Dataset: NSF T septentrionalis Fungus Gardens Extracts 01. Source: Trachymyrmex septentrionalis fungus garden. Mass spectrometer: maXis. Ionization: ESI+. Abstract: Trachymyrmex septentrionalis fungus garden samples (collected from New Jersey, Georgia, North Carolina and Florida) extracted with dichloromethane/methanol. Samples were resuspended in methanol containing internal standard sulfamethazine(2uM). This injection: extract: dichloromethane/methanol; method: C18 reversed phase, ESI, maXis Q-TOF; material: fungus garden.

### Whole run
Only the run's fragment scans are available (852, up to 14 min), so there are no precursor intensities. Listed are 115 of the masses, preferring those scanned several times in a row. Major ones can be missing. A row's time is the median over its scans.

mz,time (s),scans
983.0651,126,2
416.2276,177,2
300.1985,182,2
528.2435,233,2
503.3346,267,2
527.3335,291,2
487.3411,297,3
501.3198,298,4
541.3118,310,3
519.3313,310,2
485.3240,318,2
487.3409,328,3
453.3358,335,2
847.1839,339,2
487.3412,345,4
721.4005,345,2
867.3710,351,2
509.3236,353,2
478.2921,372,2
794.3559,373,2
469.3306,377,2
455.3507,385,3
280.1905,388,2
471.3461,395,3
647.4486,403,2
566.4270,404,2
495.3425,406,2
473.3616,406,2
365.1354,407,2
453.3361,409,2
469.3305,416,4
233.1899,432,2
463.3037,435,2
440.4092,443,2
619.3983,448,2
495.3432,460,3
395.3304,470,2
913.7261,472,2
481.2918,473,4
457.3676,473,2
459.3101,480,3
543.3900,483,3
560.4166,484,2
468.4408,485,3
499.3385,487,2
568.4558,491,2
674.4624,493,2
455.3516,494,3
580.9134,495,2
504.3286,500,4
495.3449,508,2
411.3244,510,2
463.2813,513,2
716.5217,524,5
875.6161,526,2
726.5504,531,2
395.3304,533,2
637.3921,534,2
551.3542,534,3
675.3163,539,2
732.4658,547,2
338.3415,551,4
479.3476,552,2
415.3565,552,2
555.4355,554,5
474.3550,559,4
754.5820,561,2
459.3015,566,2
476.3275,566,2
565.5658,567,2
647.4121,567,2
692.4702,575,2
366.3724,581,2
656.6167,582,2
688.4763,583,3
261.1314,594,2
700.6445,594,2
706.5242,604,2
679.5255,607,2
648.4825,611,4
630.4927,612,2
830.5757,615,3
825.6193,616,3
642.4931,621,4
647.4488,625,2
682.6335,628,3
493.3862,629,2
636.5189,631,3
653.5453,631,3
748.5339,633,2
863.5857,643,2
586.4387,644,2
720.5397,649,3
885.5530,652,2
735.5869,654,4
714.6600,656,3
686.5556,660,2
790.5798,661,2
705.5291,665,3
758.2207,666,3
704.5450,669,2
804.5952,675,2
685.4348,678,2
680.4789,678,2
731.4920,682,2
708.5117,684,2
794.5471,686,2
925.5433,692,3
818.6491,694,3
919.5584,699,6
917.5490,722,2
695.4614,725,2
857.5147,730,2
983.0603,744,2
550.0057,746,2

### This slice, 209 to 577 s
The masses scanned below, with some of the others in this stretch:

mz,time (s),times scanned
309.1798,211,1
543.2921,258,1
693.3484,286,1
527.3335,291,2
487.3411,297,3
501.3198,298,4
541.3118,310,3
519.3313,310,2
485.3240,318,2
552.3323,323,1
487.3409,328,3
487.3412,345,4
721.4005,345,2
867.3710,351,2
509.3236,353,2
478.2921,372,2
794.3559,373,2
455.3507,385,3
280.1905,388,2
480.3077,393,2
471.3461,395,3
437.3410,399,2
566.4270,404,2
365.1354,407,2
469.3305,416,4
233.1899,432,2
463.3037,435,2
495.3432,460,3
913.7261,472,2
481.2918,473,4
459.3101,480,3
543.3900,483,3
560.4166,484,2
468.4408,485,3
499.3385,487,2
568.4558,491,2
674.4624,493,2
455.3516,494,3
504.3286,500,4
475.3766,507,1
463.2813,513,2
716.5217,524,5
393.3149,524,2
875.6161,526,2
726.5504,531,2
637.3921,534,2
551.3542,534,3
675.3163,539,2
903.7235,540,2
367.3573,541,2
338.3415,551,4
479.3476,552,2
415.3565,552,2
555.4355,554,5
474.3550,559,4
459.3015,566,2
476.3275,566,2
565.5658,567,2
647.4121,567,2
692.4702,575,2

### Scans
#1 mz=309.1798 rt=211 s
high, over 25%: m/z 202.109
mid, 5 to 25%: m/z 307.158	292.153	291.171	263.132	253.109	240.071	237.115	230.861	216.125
Losses from the precursor: NH3 to 292.153. Candidate ion formulas, none certain: C16H25N2O4+, score 0.57. If right, neutral C16H24N2O4, [M+H]+. If C16H25N2O4+: fragment formulas: 292.153 C16H22NO4+, 291.171 C16H23N2O3+.

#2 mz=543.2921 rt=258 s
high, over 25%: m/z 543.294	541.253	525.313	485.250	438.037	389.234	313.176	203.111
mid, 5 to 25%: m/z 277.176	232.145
Ion formula probably C29H44NaO8+.

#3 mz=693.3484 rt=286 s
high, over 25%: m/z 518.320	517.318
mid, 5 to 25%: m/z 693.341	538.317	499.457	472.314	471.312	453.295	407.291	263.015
Composition C36H53O13+; not identified further. This scan alone may not settle the call.

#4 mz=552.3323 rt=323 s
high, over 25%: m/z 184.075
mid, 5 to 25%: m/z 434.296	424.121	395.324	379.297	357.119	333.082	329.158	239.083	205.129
Ion formula probably C26H51NO9P+. This scan alone may not settle the call.

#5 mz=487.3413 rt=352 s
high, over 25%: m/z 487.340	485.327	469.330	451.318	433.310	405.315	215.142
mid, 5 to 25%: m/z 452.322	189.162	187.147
Composition C30H47O5+; not identified further. Class: Prenol lipids.
Peak formulas, by exact mass: 187.147 C14H19+; 215.142 C15H19O+; 405.315 C29H41O+; 433.310 C30H41O2+; 451.318 C30H43O3+; 469.330 C30H45O4+; 487.340 precursor

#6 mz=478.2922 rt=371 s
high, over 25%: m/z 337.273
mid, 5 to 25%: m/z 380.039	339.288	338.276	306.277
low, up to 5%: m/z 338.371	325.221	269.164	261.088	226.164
Level 3: LPE 18:2 | C23H44NO7P | [M+H]+. Double-bond position and branching are not determined.
Peak formulas, by exact mass: 261.088 C11H18O5P+; 337.273 C21H37O3+; 339.288 C21H39O3+

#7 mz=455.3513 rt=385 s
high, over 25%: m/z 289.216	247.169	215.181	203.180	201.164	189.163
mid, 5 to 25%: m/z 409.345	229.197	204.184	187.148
Composition C30H47O3+; not identified further.
Peak formulas, by exact mass: 187.148 C14H19+; 189.163 C14H21+; 201.164 C15H21+; 203.180 C15H23+; 247.169 C16H23O2+; 289.216 C19H29O2+; 409.345 C29H45O+

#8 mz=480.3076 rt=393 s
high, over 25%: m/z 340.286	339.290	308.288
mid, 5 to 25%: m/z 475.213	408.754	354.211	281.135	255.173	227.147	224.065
Level 3: LPE 18:1 | C23H46NO7P | [M+H]+.
Peak formulas, by exact mass: 255.173 C18H23O+; 339.290 C21H39O3+

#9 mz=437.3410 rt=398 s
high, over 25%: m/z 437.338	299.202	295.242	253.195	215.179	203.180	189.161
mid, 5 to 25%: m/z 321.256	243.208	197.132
Composition C30H45O2+; not identified further.
Peak formulas, by exact mass: 197.132 C15H17+; 203.180 C15H23+; 215.179 C16H23+; 253.195 C19H25+; 295.242 C22H31+; 299.202 C20H27O2+; 321.256 C24H33+; 437.338 precursor

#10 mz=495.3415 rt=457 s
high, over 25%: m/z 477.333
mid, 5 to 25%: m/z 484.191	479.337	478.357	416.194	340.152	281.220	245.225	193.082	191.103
Ion formula probably C27H47N2O6+.
Peak formulas, by exact mass: 191.103 C7H15N2O4+; 193.082 C6H13N2O5+; 245.225 C18H29+; 477.333 C27H45N2O5+

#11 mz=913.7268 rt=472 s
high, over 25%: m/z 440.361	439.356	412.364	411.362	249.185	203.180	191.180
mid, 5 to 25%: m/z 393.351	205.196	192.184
Composition C60H97O6+; not identified further.
Peak formulas, by exact mass: 191.180 C14H23+; 203.180 C15H23+; 205.196 C15H25+; 249.185 C16H25O2+; 393.351 C29H45+; 411.362 C29H47O+; 439.356 C30H47O2+

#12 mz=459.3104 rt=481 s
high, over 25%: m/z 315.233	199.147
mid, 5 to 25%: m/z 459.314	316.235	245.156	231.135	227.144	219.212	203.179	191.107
Composition C28H43O5+; not identified further.
Candidates for C28H42O5 [M+H]+, with the chance of each: Chaxine B, CC(C)C(C)C=CC(C)C1CCC2C(=CC(=O)OC3(C)CCC(O)CC3=O)C(=O)CCC21C: 0.15; CC(C)C(C)C=CC(C)C1CCC2C(=CC(=O)OC3CCC(C)(O)C(=O)C3)C(=O)CCC21C: 0.04; other: 0.81
Peak formulas, by exact mass: 191.107 C12H15O2+; 199.147 C15H19+; 203.179 C15H23+; 219.212 C16H27+; 227.144 C16H19O+; 315.233 C21H31O2+; 459.314 precursor

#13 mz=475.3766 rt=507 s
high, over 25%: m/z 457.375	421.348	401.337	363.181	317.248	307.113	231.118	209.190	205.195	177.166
Ion formula probably C30H51O4+. Much of the strong signal is not assigned to this ion.

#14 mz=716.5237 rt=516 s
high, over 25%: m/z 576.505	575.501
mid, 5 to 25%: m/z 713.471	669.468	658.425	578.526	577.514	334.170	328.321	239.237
Lipid: PE 34:2 (C39H74NO8P, [M+H]+). Sum composition; the individual chains are not resolved.
Peak formulas, by exact mass: 239.237 C16H31O+; 328.321 C20H42NO2+; 575.501 C37H67O4+

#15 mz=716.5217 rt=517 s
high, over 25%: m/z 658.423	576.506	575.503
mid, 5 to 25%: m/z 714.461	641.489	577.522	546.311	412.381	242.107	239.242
Fragments are those of a phosphatidylethanolamine. Mass fits PE 34:2, C39H74NO8P, as [M+H]+. Only the total of carbons and double bonds is known.
Peak formulas, by exact mass: 242.107 C12H19O3P+•; 575.503 C37H67O4+; 641.489 C37H70O6P+

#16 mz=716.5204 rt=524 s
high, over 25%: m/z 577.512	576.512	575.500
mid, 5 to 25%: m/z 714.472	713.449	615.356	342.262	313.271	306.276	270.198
PE 34:2, C39H74NO8P, [M+H]+; phosphatidylethanolamine by its class-specific fragments.
Peak formulas, by exact mass: 575.500 C37H67O4+; 576.512 C33H71NO4P+

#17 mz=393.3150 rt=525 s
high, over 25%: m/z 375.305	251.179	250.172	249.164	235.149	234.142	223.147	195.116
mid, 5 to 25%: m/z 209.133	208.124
Ion formula probably C28H41O+.
Peak formulas, by exact mass: 208.124 C16H16+•; 209.133 C16H17+; 223.147 C17H19+; 235.149 C18H19+; 249.164 C19H21+; 250.172 C19H22+•; 251.179 C19H23+; 375.305 C28H39+

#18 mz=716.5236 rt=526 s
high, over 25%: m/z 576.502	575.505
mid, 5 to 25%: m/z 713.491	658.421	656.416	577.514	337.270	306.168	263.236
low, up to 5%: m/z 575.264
[M+H]+ of PE 34:2, C39H74NO8P (rule-based lipid annotation).
Peak formulas, by exact mass: 263.236 C18H31O+; 575.505 C37H67O4+

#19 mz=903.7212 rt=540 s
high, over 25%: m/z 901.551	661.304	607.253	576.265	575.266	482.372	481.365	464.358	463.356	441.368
Ion formula probably C60H96NaO4+. This scan alone may not settle the call.

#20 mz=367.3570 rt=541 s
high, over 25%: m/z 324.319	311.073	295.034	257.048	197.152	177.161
Ion formula probably C24H47O2+.

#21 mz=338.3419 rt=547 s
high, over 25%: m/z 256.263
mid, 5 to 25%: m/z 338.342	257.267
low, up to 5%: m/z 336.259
Composition C22H44NO+; not identified further.
Candidates for C22H43NO [M+H]+, with the chance of each: N-cyclohexylhexadecanamide, CCCCCCCCCCCCCCCC(=O)NC1CCCCC1: 0.26; other: 0.74
Peak formulas, by exact mass: 256.263 C16H34NO+; 338.342 precursor

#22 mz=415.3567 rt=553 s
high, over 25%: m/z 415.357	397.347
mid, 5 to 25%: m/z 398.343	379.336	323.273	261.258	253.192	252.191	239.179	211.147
Composition C28H47O2+; not identified further. Class: Steroids and steroid derivatives.
Peak formulas, by exact mass: 261.258 C19H33+; 379.336 C28H43+; 397.347 C28H45O+; 415.357 precursor

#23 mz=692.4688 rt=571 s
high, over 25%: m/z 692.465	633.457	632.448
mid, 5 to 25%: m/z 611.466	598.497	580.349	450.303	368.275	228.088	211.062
Losses from the precursor: C2H4O2 to 632.448.

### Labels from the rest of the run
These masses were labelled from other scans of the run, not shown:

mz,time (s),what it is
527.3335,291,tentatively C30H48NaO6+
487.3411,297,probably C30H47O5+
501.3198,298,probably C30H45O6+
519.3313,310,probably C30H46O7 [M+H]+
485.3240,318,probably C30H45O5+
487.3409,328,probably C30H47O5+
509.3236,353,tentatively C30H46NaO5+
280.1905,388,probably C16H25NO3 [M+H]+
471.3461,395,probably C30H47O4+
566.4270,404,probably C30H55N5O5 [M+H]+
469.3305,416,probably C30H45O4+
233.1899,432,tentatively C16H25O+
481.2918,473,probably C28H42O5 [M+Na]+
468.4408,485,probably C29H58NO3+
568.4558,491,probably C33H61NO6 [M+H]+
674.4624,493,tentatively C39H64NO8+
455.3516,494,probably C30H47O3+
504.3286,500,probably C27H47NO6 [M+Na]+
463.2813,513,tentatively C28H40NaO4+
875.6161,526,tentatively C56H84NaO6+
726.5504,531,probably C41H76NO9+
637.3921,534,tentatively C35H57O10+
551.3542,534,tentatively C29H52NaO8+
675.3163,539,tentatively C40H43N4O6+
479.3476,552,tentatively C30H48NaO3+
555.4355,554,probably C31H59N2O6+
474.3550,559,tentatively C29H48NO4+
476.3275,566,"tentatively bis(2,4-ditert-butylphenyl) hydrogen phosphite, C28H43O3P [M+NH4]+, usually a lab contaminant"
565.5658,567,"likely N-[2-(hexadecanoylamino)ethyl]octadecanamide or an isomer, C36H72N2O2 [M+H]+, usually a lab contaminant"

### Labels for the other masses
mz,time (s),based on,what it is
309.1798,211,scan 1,unlabelled
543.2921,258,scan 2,tentatively C29H44NaO8+
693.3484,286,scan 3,probably C36H53O13+
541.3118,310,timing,probably [M+Na]+ of the molecule that gives 519.3313 (C30H46O7)
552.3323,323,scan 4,tentatively C26H51NO9P+
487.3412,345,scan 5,C30H47O5+
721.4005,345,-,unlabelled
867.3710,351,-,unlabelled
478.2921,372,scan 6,"LPE 18:2, C23H44NO7P [M+H]+"
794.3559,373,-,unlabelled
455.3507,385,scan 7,C30H47O3+
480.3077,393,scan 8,"LPE 18:1, C23H46NO7P [M+H]+"
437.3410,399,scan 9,C30H45O2+
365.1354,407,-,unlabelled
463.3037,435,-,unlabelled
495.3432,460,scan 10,tentatively C27H47N2O6+
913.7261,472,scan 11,C60H97O6+
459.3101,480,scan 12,C28H43O5+
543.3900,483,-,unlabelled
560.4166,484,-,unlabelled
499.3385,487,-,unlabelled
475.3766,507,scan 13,tentatively C30H51O4+ (the spectrum may be mixed)
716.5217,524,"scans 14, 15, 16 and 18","PE 34:2, C39H74NO8P [M+H]+"
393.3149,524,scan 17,tentatively C28H41O+
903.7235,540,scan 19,tentatively C60H96NaO4+
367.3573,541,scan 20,tentatively C24H47O2+
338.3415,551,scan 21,C22H44NO+
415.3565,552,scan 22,C28H47O2+
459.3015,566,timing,"probably [M+H]+ of the molecule that gives 476.3275 (C28H43O3P), usually a lab contaminant"
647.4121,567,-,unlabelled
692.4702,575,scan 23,unlabelled

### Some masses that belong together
- At 310 s, 2 masses probably come from one molecule, C30H46O7: 519.3313 [M+H]+ and 541.3118 [M+Na]+.
- At 566 s, 2 masses probably come from one molecule, tentatively bis(2,4-ditert-butylphenyl) hydrogen phosphite (C28H43O3P), usually a lab contaminant: 476.3275 [M+NH4]+ and 459.3015 [M+H]+.